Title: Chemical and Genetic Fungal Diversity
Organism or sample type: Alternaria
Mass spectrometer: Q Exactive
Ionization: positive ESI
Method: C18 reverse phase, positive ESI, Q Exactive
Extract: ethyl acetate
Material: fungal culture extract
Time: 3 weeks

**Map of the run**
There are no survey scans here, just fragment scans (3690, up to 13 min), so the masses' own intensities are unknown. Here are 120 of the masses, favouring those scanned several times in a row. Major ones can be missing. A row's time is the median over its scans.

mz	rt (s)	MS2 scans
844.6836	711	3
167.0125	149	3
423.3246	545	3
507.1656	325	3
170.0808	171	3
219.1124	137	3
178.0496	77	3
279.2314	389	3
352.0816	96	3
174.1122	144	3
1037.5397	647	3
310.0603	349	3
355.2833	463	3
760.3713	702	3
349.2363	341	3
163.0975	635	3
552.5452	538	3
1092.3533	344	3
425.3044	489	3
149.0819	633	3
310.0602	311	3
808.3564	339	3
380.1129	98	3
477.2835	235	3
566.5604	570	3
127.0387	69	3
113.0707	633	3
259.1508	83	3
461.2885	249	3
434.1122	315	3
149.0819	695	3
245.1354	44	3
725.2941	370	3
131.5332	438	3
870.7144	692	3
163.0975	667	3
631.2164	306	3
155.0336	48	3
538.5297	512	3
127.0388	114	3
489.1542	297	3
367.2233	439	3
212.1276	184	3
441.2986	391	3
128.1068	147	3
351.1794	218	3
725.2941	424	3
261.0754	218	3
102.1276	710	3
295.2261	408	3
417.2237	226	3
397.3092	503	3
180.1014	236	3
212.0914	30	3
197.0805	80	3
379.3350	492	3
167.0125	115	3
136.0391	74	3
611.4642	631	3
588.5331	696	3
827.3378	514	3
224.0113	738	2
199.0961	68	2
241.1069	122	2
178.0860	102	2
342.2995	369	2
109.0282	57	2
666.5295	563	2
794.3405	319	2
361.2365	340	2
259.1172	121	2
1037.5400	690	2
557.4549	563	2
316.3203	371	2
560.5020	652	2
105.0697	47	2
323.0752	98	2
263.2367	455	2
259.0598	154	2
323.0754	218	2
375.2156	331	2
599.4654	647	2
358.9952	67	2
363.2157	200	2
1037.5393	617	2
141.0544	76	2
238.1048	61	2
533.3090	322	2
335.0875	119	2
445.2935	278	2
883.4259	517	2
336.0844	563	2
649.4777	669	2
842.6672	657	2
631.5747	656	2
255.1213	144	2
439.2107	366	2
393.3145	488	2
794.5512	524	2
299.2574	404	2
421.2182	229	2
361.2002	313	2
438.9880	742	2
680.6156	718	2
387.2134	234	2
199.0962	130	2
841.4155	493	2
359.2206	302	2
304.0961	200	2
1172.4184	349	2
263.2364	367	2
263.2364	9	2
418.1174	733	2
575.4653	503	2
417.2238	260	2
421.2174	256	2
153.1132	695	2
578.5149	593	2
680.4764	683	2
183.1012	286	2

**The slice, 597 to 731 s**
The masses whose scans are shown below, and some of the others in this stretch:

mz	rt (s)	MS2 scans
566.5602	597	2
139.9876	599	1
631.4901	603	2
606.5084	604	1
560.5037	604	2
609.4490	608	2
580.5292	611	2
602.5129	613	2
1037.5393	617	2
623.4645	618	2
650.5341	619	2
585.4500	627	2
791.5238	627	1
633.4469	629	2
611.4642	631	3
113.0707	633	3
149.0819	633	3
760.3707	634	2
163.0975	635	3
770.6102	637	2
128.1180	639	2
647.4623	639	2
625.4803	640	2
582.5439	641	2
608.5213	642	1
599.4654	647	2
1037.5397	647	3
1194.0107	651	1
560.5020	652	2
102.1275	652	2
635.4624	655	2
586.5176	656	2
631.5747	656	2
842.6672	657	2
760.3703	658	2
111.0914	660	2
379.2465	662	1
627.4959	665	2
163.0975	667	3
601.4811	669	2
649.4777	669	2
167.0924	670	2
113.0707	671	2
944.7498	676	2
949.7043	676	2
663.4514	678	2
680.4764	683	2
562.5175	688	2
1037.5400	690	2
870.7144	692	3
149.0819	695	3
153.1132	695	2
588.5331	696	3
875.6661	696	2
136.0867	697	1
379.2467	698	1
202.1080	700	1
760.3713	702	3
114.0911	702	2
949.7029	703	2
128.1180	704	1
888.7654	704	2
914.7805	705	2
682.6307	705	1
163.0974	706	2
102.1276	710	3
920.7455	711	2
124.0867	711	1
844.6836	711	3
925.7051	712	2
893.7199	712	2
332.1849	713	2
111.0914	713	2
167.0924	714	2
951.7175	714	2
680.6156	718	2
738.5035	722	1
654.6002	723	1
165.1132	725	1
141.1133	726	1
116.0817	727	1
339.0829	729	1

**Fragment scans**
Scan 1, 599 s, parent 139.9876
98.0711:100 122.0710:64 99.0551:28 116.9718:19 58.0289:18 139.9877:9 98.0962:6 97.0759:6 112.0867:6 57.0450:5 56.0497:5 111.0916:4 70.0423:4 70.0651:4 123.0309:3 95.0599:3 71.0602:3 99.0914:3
Unknown.

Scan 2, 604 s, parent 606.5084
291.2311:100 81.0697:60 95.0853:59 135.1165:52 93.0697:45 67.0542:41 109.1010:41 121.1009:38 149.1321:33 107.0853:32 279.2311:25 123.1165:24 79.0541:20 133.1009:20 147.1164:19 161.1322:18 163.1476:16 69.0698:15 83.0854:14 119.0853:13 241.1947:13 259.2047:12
C37H68NO5+; most likely C37H64O5 as [M+NH4]+. No structure assigned. (p = 0.72).
Peak assignments: m/z 67.0542 C5H7+ | m/z 69.0698 C5H9+ | m/z 79.0541 C6H7+ | m/z 81.0697 C6H9+ | m/z 83.0854 C6H11+ | m/z 93.0697 C7H9+ | m/z 95.0853 C7H11+ | m/z 107.0853 C8H11+ | m/z 109.1010 C8H13+ | m/z 119.0853 C9H11+ | m/z 123.1165 C9H15+ | m/z 133.1009 C10H13+ | m/z 135.1165 C10H15+ | m/z 147.1164 C11H15+ | m/z 149.1321 C11H17+ | m/z 161.1322 C12H17+ | m/z 163.1476 C12H19+ | m/z 241.1947 C18H25+ | m/z 259.2047 C18H27O+ | m/z 279.2311 C18H31O2+ | m/z 291.2311 C19H31O2+

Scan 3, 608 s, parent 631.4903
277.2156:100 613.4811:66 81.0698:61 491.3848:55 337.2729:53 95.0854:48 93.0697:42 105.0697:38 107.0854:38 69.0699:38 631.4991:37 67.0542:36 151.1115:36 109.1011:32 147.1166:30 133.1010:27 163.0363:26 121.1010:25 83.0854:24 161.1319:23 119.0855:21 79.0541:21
Tentative composition C39H67O6+.
Peak assignments: m/z 67.0542 C5H7+ | m/z 69.0699 C5H9+ | m/z 79.0541 C6H7+ | m/z 81.0698 C6H9+ | m/z 83.0854 C6H11+ | m/z 93.0697 C7H9+ | m/z 95.0854 C7H11+ | m/z 105.0697 C8H9+ | m/z 107.0854 C8H11+ | m/z 109.1011 C8H13+ | m/z 119.0855 C9H11+ | m/z 133.1010 C10H13+ | m/z 147.1166 C11H15+ | m/z 151.1115 C10H15O+ | m/z 161.1319 C12H17+ | m/z 277.2156 C18H29O2+ | m/z 337.2729 C21H37O3+ | m/z 613.4811 C39H65O5+ (H2O lost) | m/z 631.4991 C39H67O6+ (precursor)

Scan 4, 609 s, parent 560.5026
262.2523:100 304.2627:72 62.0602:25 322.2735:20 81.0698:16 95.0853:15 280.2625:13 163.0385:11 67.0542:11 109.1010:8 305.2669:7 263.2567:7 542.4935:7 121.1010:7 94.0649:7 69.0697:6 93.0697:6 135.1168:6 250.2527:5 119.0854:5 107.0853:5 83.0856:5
C36H66NO3+; most likely C36H67NO4 as [M+H-H2O]+. No structure assigned. (p = 0.75).
Peak assignments: m/z 62.0602 C2H8NO+ | m/z 67.0542 C5H7+ | m/z 69.0697 C5H9+ | m/z 81.0698 C6H9+ | m/z 83.0856 C6H11+ | m/z 93.0697 C7H9+ | m/z 94.0649 C6H8N+ | m/z 95.0853 C7H11+ | m/z 107.0853 C8H11+ | m/z 109.1010 C8H13+ | m/z 119.0854 C9H11+ | m/z 135.1168 C10H15+ | m/z 163.0385 C9H7O3+ | m/z 250.2527 C17H32N+ | m/z 262.2523 C18H32N+ | m/z 280.2625 C18H34NO+ | m/z 304.2627 C20H34NO+ | m/z 322.2735 C20H36NO2+ | m/z 542.4935 C36H64NO2+ (H2O lost)

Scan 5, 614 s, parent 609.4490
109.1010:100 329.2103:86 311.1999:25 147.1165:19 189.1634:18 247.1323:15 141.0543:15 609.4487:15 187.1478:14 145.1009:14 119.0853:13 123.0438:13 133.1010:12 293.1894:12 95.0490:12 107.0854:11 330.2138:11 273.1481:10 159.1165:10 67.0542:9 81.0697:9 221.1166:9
C39H61O5+; most likely C39H60O5 as [M+H]+. No structure assigned. A better scan would help confirm this. (p = 0.74).
Peak assignments: m/z 67.0542 C5H7+ | m/z 81.0697 C6H9+ | m/z 95.0490 C6H7O+ | m/z 107.0854 C8H11+ | m/z 109.1010 C8H13+ | m/z 119.0853 C9H11+ | m/z 123.0438 C7H7O2+ | m/z 133.1010 C10H13+ | m/z 141.0543 C7H9O3+ | m/z 145.1009 C11H13+ | m/z 147.1165 C11H15+ | m/z 159.1165 C12H15+ | m/z 187.1478 C14H19+ | m/z 189.1634 C14H21+ | m/z 221.1166 C13H17O3+ | m/z 247.1323 C15H19O3+ | m/z 273.1481 C17H21O3+ | m/z 293.1894 C21H25O+ | m/z 311.1999 C21H27O2+ | m/z 329.2103 C21H29O3+ | m/z 609.4487 C39H61O5+ (precursor)

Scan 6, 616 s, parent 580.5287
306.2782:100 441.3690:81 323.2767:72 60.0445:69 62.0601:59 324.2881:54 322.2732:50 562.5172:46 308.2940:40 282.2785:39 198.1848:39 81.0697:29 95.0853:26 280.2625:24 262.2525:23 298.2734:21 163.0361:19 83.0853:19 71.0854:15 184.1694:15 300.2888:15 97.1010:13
C36H70NO4+; most likely C36H69NO4 as [M+H]+. No structure assigned. (p = 0.91).
Peak assignments: m/z 60.0445 C2H6NO+ | m/z 62.0601 C2H8NO+ | m/z 71.0854 C5H11+ | m/z 81.0697 C6H9+ | m/z 83.0853 C6H11+ | m/z 95.0853 C7H11+ | m/z 97.1010 C7H13+ | m/z 184.1694 C11H22NO+ | m/z 198.1848 C12H24NO+ | m/z 262.2525 C18H32N+ | m/z 280.2625 C18H34NO+ | m/z 282.2785 C18H36NO+ | m/z 298.2734 C18H36NO2+ | m/z 300.2888 C18H38NO2+ | m/z 306.2782 C20H36NO+ | m/z 308.2940 C20H38NO+ | m/z 322.2732 C20H36NO2+ | m/z 324.2881 C20H38NO2+ | m/z 562.5172 C36H68NO3+ (H2O lost)

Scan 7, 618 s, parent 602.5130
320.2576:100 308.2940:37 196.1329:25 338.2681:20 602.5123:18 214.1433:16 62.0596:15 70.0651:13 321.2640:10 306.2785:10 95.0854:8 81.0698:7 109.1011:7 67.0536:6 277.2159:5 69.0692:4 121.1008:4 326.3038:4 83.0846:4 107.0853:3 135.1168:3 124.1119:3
Elutes with scan 6, and the two masses fit one molecule, C36H69NO4, as [M+H]+ there and [M+Na]+ here. From this scan alone: The ion is C38H68NO4+. A better scan would help confirm this. (p = 0.90).
Peak assignments: m/z 62.0596 C2H8NO+ | m/z 67.0536 C5H7+ | m/z 69.0692 C5H9+ | m/z 70.0651 C4H8N+ | m/z 81.0698 C6H9+ | m/z 95.0854 C7H11+ | m/z 109.1011 C8H13+ | m/z 196.1329 C11H18NO2+ | m/z 214.1433 C11H20NO3+ | m/z 277.2159 C18H29O2+ | m/z 306.2785 C20H36NO+ | m/z 308.2940 C20H38NO+ | m/z 320.2576 C20H34NO2+ | m/z 338.2681 C20H36NO3+ | m/z 602.5123 C38H68NO4+ (precursor)

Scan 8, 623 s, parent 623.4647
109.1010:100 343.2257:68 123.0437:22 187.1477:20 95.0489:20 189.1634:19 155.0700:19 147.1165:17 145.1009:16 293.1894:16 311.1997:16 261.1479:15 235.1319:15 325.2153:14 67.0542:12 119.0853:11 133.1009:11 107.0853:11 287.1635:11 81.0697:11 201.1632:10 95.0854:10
Ranked ion formulas (unconfirmed): C40H63O5+ 0.66. Top candidate: [M+H]+ of C40H62O5. If C40H63O5+: assigned product ions: 343.2257 C22H31O3+, 325.2153 C22H29O2+, 311.1997 C21H27O2+, 293.1894 C21H25O+, 287.1635 C18H23O3+, 261.1479 C16H21O3+, 235.1319 C14H19O3+, 201.1632 C15H21+, 189.1634 C14H21+, 187.1477 C14H19+, 155.0700 C8H11O3+, 147.1165 C11H15+, 145.1009 C11H13+, 133.1009 C10H13+, 123.0437 C7H7O2+, 119.0853 C9H11+, 109.1010 C8H13+, 107.0853 C8H11+, 95.0854 C7H11+, 95.0489 C6H7O+, 81.0697 C6H9+, 67.0542 C5H7+.

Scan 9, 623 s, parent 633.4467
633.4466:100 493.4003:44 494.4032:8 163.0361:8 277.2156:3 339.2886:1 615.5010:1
C39H62NaO5+; most likely C39H62O5 as [M+Na]+. No structure assigned. A better scan would help confirm this. (p = 0.71).
Peak assignments: m/z 163.0361 C7H8NaO3+ | m/z 277.2156 C18H29O2+ | m/z 493.4003 C32H54NaO2+ | m/z 633.4466 C39H62NaO5+ (precursor)

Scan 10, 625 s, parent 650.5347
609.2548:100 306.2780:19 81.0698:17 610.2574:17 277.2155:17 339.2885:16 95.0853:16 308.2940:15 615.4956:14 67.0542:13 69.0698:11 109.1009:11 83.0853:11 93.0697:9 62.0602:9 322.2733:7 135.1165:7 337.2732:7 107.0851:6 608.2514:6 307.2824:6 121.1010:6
The ion is C39H72NO6+. (p = 0.94). Class: Glycerolipids. A better scan would help confirm this.
Peak assignments: m/z 67.0542 C5H7+ | m/z 69.0698 C5H9+ | m/z 81.0698 C6H9+ | m/z 83.0853 C6H11+ | m/z 93.0697 C7H9+ | m/z 95.0853 C7H11+ | m/z 107.0851 C8H11+ | m/z 109.1009 C8H13+ | m/z 135.1165 C10H15+ | m/z 277.2155 C18H29O2+ | m/z 306.2780 C20H36NO+ | m/z 308.2940 C20H38NO+ | m/z 322.2733 C20H36NO2+ | m/z 337.2732 C21H37O3+ | m/z 339.2885 C21H39O3+ | m/z 615.4956 C39H67O5+ (H2O + NH3 lost)

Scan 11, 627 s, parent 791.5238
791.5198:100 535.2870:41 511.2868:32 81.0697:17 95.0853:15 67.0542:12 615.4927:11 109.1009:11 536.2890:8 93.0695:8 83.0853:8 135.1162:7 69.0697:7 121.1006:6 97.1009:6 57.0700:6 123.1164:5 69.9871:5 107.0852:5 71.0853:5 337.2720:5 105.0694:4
Neutral losses: C6H8O6 to 615.4927. Fragments with one fitting formula: 135.1162 C10H15+, 123.1164 C9H15+, 109.1009 C8H13+, 107.0852 C8H11+, 105.0694 C8H9+, 97.1009 C7H13+, 95.0853 C7H11+, 93.0695 C7H9+, 83.0853 C6H11+, 81.0697 C6H9+, 71.0853 C5H11+, 69.0697 C5H9+, 67.0542 C5H7+, 57.0700 C4H9+.

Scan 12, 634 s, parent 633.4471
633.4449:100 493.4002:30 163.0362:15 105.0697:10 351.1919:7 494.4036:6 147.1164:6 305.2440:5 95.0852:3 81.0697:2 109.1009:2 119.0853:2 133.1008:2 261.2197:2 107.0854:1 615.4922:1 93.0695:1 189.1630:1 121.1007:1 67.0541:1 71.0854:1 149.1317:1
C39H62NaO5+; most likely C39H62O5 as [M+Na]+. No structure assigned. (p = 0.85).
Peak assignments: m/z 81.0697 C6H9+ | m/z 93.0695 C7H9+ | m/z 95.0852 C7H11+ | m/z 105.0697 C8H9+ | m/z 107.0854 C8H11+ | m/z 109.1009 C8H13+ | m/z 119.0853 C9H11+ | m/z 133.1008 C10H13+ | m/z 147.1164 C11H15+ | m/z 163.0362 C7H8NaO3+ | m/z 305.2440 C18H34NaO2+ | m/z 351.1919 C21H28NaO3+ | m/z 493.4002 C32H54NaO2+ | m/z 633.4449 C39H62NaO5+ (precursor)

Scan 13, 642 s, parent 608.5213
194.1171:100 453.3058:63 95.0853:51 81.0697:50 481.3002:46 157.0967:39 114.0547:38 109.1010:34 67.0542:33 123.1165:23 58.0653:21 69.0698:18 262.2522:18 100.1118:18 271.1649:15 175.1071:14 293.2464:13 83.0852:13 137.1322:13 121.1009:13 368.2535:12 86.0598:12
Fragments with one fitting formula: 157.0967 C7H13N2O2+, 137.1322 C10H17+, 123.1165 C9H15+, 114.0547 C5H8NO2+, 109.1010 C8H13+, 100.1118 C6H14N+, 95.0853 C7H11+, 86.0598 C4H8NO+, 83.0852 C6H11+, 81.0697 C6H9+, 69.0698 C5H9+, 67.0542 C5H7+, 58.0653 C3H8N+.

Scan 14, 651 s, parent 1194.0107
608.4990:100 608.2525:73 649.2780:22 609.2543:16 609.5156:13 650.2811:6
The ion is C76H134N2NaO6+. This ion alone may not settle the call. Much of the strong signal is not assigned to this ion.

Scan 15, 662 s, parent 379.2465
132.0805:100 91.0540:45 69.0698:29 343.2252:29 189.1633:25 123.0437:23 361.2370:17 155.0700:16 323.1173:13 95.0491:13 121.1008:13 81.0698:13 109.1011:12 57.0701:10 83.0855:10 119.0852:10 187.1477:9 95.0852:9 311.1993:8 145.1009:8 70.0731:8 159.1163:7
C22H35O5+; most likely C22H34O5 as [M+H]+. No structure assigned. (p = 0.98).
Peak assignments: m/z 57.0701 C4H9+ | m/z 69.0698 C5H9+ | m/z 81.0698 C6H9+ | m/z 83.0855 C6H11+ | m/z 91.0540 C7H7+ | m/z 95.0491 C6H7O+ | m/z 95.0852 C7H11+ | m/z 109.1011 C8H13+ | m/z 119.0852 C9H11+ | m/z 123.0437 C7H7O2+ | m/z 145.1009 C11H13+ | m/z 155.0700 C8H11O3+ | m/z 159.1163 C12H15+ | m/z 187.1477 C14H19+ | m/z 189.1633 C14H21+ | m/z 311.1993 C21H27O2+ | m/z 343.2252 C22H31O3+ (2 H2O lost) | m/z 361.2370 C22H33O4+ (H2O lost)

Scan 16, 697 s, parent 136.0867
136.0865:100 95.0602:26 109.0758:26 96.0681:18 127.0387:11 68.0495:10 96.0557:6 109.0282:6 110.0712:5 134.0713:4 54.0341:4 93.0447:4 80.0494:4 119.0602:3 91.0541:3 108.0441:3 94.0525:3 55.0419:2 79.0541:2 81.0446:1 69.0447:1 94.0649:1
The ion is C7H10N3+. (p = 1.00).
Peak assignments: m/z 54.0341 C3H4N+ (C4H6N2 lost) | m/z 68.0495 C4H6N+ (C3H4N2 lost) | m/z 69.0447 C3H5N2+ (C4H5N lost) | m/z 79.0541 C6H7+ (CH3N3 lost) | m/z 80.0494 C5H6N+ (C2H4N2 lost) | m/z 81.0446 C4H5N2+ (C3H5N lost) | m/z 93.0447 C5H5N2+ (C2H5N lost) | m/z 94.0525 C5H6N2+• | m/z 94.0649 C6H8N+ (CH2N2 lost) | m/z 95.0602 C5H7N2+ (C2H3N lost) | m/z 96.0557 C4H6N3+ (C3H4 lost) | m/z 109.0758 C6H9N2+ (HCN lost) | m/z 110.0712 C5H8N3+ (C2H2 lost) | m/z 119.0602 C7H7N2+ (NH3 lost) | m/z 136.0865 C7H10N3+ (precursor)

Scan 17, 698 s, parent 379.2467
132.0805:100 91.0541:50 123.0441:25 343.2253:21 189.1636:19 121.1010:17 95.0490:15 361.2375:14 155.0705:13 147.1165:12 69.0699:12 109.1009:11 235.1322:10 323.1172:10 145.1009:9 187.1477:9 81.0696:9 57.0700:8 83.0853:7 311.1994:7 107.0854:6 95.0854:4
C22H35O5+; most likely C22H34O5 as [M+H]+. No structure assigned. (p = 0.98).
Peak assignments: m/z 57.0700 C4H9+ | m/z 69.0699 C5H9+ | m/z 81.0696 C6H9+ | m/z 83.0853 C6H11+ | m/z 91.0541 C7H7+ | m/z 95.0490 C6H7O+ | m/z 107.0854 C8H11+ | m/z 109.1009 C8H13+ | m/z 123.0441 C7H7O2+ | m/z 145.1009 C11H13+ | m/z 147.1165 C11H15+ | m/z 155.0705 C8H11O3+ | m/z 187.1477 C14H19+ | m/z 189.1636 C14H21+ | m/z 235.1322 C14H19O3+ | m/z 311.1994 C21H27O2+ | m/z 343.2253 C22H31O3+ (2 H2O lost) | m/z 361.2375 C22H33O4+ (H2O lost)

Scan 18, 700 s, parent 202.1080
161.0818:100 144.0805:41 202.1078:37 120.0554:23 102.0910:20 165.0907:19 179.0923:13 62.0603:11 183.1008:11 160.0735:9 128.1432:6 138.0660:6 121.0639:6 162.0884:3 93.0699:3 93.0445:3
The ion is C10H12N5+. (p = 1.00).
Peak assignments: m/z 120.0554 C6H6N3+ (C4H6N2 lost) | m/z 161.0818 C8H9N4+ (C2H3N lost) | m/z 202.1078 C10H12N5+ (precursor)

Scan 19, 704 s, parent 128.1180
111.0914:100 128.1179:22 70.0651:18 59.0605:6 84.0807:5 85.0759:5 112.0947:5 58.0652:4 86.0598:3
The ion is C6H14N3+. (p = 1.00).
Peak assignments: m/z 59.0605 C2H7N2+ (C4H7N lost) | m/z 70.0651 C4H8N+ (C2H6N2 lost) | m/z 84.0807 C5H10N+ (CH4N2 lost) | m/z 85.0759 C4H9N2+ (C2H5N lost) | m/z 111.0914 C6H11N2+ (NH3 lost) | m/z 128.1179 C6H14N3+ (precursor)
Possible structures for C6H13N3 [M+H]+ (probability): (2-methyl-1,4,5,6-tetrahydropyrimidin-6-yl)methanamine, CC1=NCCC(CN)N1 (0.12) | 3-(3-aminopropylamino)propanenitrile, N#CCCNCCCN (0.06) | something else (0.82)

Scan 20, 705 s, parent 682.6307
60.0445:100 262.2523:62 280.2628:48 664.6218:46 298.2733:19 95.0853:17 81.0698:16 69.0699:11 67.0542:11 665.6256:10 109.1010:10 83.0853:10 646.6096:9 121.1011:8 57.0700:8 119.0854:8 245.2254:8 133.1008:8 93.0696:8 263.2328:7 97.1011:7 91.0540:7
C42H84NO5+; most likely C42H83NO5 as [M+H]+. No structure assigned. (p = 0.99).
Peak assignments: m/z 57.0700 C4H9+ | m/z 60.0445 C2H6NO+ | m/z 67.0542 C5H7+ | m/z 69.0699 C5H9+ | m/z 81.0698 C6H9+ | m/z 83.0853 C6H11+ | m/z 91.0540 C7H7+ | m/z 93.0696 C7H9+ | m/z 95.0853 C7H11+ | m/z 97.1011 C7H13+ | m/z 109.1010 C8H13+ | m/z 119.0854 C9H11+ | m/z 133.1008 C10H13+ | m/z 245.2254 C18H29+ | m/z 262.2523 C18H32N+ | m/z 280.2628 C18H34NO+ | m/z 298.2733 C18H36NO2+ | m/z 664.6218 C42H82NO4+ (H2O lost)

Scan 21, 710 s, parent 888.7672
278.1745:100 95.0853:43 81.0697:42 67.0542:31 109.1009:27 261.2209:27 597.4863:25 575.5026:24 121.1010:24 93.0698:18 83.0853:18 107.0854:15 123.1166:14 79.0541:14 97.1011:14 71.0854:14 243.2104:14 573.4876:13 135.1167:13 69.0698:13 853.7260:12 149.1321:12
The ion is C55H102NO7+. (p = 0.97).
Peak assignments: m/z 67.0542 C5H7+ | m/z 69.0698 C5H9+ | m/z 71.0854 C5H11+ | m/z 79.0541 C6H7+ | m/z 81.0697 C6H9+ | m/z 83.0853 C6H11+ | m/z 93.0698 C7H9+ | m/z 95.0853 C7H11+ | m/z 97.1011 C7H13+ | m/z 107.0854 C8H11+ | m/z 109.1009 C8H13+ | m/z 123.1166 C9H15+ | m/z 135.1167 C10H15+ | m/z 149.1321 C11H17+ | m/z 243.2104 C18H27+ | m/z 261.2209 C18H29O+ | m/z 278.1745 C16H24NO3+ | m/z 573.4876 C37H65O4+ | m/z 575.5026 C37H67O4+ | m/z 853.7260 C55H97O6+ (H2O + NH3 lost)

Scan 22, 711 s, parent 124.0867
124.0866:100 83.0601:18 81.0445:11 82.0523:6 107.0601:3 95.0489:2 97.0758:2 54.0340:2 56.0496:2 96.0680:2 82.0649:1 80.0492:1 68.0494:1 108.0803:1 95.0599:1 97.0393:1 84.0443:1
The ion is C6H10N3+. (p = 1.00).
Peak assignments: m/z 54.0340 C3H4N+ (C3H6N2 lost) | m/z 56.0496 C3H6N+ (C3H4N2 lost) | m/z 68.0494 C4H6N+ (C2H4N2 lost) | m/z 80.0492 C5H6N+ (CH4N2 lost) | m/z 81.0445 C4H5N2+ (C2H5N lost) | m/z 82.0649 C5H8N+ (CH2N2 lost) | m/z 83.0601 C4H7N2+ (C2H3N lost) | m/z 95.0599 C5H7N2+ (CH3N lost) | m/z 97.0758 C5H9N2+ (HCN lost) | m/z 107.0601 C6H7N2+ (NH3 lost) | m/z 124.0866 C6H10N3+ (precursor)

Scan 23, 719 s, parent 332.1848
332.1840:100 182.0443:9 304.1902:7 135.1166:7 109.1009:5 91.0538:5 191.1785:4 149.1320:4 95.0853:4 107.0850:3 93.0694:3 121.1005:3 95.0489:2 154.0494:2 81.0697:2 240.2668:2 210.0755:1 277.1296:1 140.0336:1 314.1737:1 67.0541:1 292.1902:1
The ion is C19H26NO4+. (p = 1.00).
Peak assignments: m/z 67.0541 C5H7+ | m/z 81.0697 C6H9+ | m/z 91.0538 C7H7+ | m/z 93.0694 C7H9+ | m/z 95.0489 C6H7O+ | m/z 95.0853 C7H11+ | m/z 107.0850 C8H11+ | m/z 109.1009 C8H13+ | m/z 135.1166 C10H15+ | m/z 140.0336 C6H6NO3+ | m/z 149.1320 C11H17+ | m/z 154.0494 C7H8NO3+ | m/z 182.0443 C8H8NO4+ | m/z 191.1785 C14H23+ | m/z 210.0755 C10H12NO4+ | m/z 277.1296 C15H19NO4+• | m/z 304.1902 C18H26NO3+ (CO lost) | m/z 314.1737 C19H24NO3+ (H2O lost) | m/z 332.1840 C19H26NO4+ (precursor)

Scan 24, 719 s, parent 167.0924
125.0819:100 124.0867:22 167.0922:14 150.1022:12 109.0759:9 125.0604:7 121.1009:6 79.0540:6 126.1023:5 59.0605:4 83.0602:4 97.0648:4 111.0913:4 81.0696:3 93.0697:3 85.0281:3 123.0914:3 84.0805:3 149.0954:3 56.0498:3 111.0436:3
C7H11N4O+; most likely C7H10N4O as [M+H]+. No structure assigned. (p = 0.92).
Peak assignments: m/z 59.0605 C2H7N2+ | m/z 83.0602 C4H7N2+ (C3H4N2O lost) | m/z 109.0759 C6H9N2+ (CH2N2O lost) | m/z 124.0867 C6H10N3+ (HNCO lost) | m/z 125.0819 C5H9N4+ (C2H2O lost) | m/z 167.0922 C7H11N4O+ (precursor)
Possible structures for C7H10N4O [M+H]+ (probability): CC(=O)Nc1nc(C)nc(C)n1 (in silico) (0.06) | CC(=O)Nc1nnc(C)c(C)n1 (in silico) (0.05) | N-[6-(methylamino)pyrimidin-4-yl]acetamide, CNc1cc(NC(C)=O)ncn1 (0.04) | something else (0.85)

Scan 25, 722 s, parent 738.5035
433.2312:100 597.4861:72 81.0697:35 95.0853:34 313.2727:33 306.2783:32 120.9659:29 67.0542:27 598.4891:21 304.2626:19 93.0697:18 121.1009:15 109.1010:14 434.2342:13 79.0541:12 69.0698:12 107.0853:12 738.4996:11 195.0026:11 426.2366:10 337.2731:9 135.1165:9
PE 36:5, C41H72NO8P, [M+H]+; phosphatidylethanolamine by its class-specific fragments. Only the total of carbons and double bonds is known.
Peak assignments: m/z 67.0542 C5H7+ | m/z 69.0698 C5H9+ | m/z 79.0541 C6H7+ | m/z 81.0697 C6H9+ | m/z 93.0697 C7H9+ | m/z 95.0853 C7H11+ | m/z 107.0853 C8H11+ | m/z 109.1010 C8H13+ | m/z 135.1165 C10H15+ | m/z 304.2626 C20H34NO+ | m/z 306.2783 C20H36NO+ | m/z 313.2727 C19H37O3+ | m/z 337.2731 C21H37O3+ | m/z 597.4861 C39H65O4+ | m/z 738.4996 C41H73NO8P+ (precursor)

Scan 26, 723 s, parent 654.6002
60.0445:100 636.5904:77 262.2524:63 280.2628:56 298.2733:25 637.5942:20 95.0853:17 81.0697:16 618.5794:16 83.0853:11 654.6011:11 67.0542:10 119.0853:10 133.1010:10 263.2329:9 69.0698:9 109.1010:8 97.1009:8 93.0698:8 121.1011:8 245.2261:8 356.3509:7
C40H80NO5+; most likely C40H79NO5 as [M+H]+. No structure assigned. (p = 0.99).
Peak assignments: m/z 60.0445 C2H6NO+ | m/z 67.0542 C5H7+ | m/z 69.0698 C5H9+ | m/z 81.0697 C6H9+ | m/z 83.0853 C6H11+ | m/z 93.0698 C7H9+ | m/z 95.0853 C7H11+ | m/z 97.1009 C7H13+ | m/z 109.1010 C8H13+ | m/z 119.0853 C9H11+ | m/z 133.1010 C10H13+ | m/z 245.2261 C18H29+ | m/z 262.2524 C18H32N+ | m/z 280.2628 C18H34NO+ | m/z 298.2733 C18H36NO2+ | m/z 356.3509 C22H46NO2+ | m/z 618.5794 C40H76NO3+ (2 H2O lost) | m/z 636.5904 C40H78NO4+ (H2O lost) | m/z 654.6011 C40H80NO5+ (precursor)

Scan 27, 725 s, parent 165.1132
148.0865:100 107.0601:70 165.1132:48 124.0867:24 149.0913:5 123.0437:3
The ion is C8H13N4+. (p = 1.00).
Peak assignments: m/z 107.0601 C6H7N2+ (C2H6N2 lost) | m/z 124.0867 C6H10N3+ (C2H3N lost) | m/z 148.0865 C8H10N3+ (NH3 lost) | m/z 165.1132 C8H13N4+ (precursor)

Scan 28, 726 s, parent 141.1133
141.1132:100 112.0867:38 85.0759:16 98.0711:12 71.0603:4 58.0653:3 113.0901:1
Putatively Methenamine (C6H12N4, [M+H]+): C1N2CN3CN1CN(C2)C3 Stereochemistry is not determined.
Peak assignments: m/z 58.0653 C3H8N+ (C3H5N3 lost) | m/z 71.0603 C3H7N2+ (C3H6N2 lost) | m/z 85.0759 C4H9N2+ (C2H4N2 lost) | m/z 98.0711 C4H8N3+ (C2H5N lost) | m/z 112.0867 C5H10N3+ (CH3N lost) | m/z 141.1132 C6H13N4+ (precursor)

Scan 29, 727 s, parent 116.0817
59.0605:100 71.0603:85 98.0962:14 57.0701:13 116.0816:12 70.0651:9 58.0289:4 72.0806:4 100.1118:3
C4H10N3O+; most likely C4H9N3O as [M+H]+. No structure assigned. (p = 0.95).
Peak assignments: m/z 58.0289 C2H4NO+ (C2H6N2 lost) | m/z 59.0605 C2H7N2+ (C2H3NO lost) | m/z 71.0603 C3H7N2+ (CH3NO lost) | m/z 116.0816 C4H10N3O+ (precursor)
Possible structures for C4H9N3O [M+H]+ (probability): 5-amino-1,3-diazinan-4-one, NC1CNCNC1=O (0.13) | something else (0.87)

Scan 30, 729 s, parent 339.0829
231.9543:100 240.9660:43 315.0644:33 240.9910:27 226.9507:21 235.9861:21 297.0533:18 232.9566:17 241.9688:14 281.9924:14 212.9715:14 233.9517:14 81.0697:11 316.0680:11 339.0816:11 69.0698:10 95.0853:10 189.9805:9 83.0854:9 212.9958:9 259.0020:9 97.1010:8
Fragments with one fitting formula: 97.1010 C7H13+, 95.0853 C7H11+, 83.0854 C6H11+, 81.0697 C6H9+, 69.0698 C5H9+.

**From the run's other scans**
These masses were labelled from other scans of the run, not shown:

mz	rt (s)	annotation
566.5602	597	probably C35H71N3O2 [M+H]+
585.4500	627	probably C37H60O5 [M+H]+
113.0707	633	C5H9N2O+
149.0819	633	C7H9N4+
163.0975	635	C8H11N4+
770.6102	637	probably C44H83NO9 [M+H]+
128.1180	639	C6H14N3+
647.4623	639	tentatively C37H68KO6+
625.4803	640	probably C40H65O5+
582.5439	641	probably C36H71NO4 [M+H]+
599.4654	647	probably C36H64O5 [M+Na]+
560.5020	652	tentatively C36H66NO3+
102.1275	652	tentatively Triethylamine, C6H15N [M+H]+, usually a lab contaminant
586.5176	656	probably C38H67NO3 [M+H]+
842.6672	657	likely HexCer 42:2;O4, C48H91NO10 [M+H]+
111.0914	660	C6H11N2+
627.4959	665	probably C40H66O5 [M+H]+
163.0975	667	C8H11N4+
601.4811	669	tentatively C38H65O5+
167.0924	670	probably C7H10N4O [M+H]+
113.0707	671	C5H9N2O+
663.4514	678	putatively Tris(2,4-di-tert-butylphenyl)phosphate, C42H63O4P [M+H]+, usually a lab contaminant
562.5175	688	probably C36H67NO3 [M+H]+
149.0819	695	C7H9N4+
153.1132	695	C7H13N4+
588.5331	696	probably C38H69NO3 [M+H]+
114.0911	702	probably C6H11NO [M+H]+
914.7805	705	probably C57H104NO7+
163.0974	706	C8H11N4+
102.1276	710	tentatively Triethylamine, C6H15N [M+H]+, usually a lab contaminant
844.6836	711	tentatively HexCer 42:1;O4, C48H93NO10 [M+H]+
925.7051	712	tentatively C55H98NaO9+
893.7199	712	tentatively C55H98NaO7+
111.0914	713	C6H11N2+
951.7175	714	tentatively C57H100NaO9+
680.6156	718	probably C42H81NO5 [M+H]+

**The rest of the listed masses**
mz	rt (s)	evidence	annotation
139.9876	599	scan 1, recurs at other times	unassigned (perhaps background, or a peak's tail)
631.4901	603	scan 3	tentatively C39H67O6+
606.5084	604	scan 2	probably C37H64O5 [M+NH4]+
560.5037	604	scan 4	probably C36H67NO4 [M+H-H2O]+
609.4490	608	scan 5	probably C39H60O5 [M+H]+
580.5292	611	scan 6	probably C36H69NO4 [M+H]+
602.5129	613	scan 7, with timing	probably C38H68NO4+, though it may just be [M+Na]+ of the molecule that gives 580.5292 (C36H69NO4)
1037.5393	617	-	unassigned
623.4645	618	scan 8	unassigned
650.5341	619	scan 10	probably C39H72NO6+
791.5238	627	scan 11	unassigned
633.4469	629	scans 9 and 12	probably C39H62O5 [M+Na]+
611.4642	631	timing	probably [M+H]+ of the molecule that gives 633.4469 (C39H62O5)
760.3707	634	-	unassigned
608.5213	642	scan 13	unassigned
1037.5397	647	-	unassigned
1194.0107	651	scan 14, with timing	probably [2M+Na]+ of the molecule that gives 586.5176 (C38H67NO3)
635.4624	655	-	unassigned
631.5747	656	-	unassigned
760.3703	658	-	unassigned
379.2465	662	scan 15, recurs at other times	probably C22H34O5 [M+H]+ (perhaps background, or a peak's tail)
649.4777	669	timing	probably [M+Na]+ of the molecule that gives 627.4959 (C40H66O5)
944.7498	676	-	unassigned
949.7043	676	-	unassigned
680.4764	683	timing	probably [M+NH4]+ of the molecule that gives 663.4514 (putatively Tris(2,4-di-tert-butylphenyl)phosphate), usually a lab contaminant
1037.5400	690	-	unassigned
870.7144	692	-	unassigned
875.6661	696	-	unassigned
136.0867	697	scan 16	C7H10N3+
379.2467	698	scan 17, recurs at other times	probably C22H34O5 [M+H]+ (perhaps background, or a peak's tail)
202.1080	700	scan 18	C10H12N5+
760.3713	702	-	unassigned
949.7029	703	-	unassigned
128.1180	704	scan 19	C6H14N3+
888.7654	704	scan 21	C55H102NO7+
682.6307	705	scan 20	probably C42H83NO5 [M+H]+
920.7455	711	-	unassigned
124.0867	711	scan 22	C6H10N3+
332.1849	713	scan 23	C19H26NO4+
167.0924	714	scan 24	probably C7H10N4O [M+H]+
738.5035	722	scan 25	PE 36:5, C41H72NO8P [M+H]+
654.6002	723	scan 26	probably C40H79NO5 [M+H]+
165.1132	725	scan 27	C8H13N4+
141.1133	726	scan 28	putatively Methenamine, C6H12N4 [M+H]+, usually a lab contaminant
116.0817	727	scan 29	probably C4H9N3O [M+H]+
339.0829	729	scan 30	unassigned

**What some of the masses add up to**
- At 629 s, 2 masses probably come from one molecule, C39H62O5: 633.4469 [M+Na]+ and 611.4642 [M+H]+.
- At 656 s, 2 masses probably come from one molecule, C38H67NO3: 586.5176 [M+H]+ and 1194.0107 [2M+Na]+.
- At 665 s, 2 masses probably come from one molecule, C40H66O5: 627.4959 [M+H]+ and 649.4777 [M+Na]+.
- At 678 s, 2 masses probably come from one molecule, putatively Tris(2,4-di-tert-butylphenyl)phosphate (C42H63O4P), usually a lab contaminant: 663.4514 [M+H]+ and 680.4764 [M+NH4]+.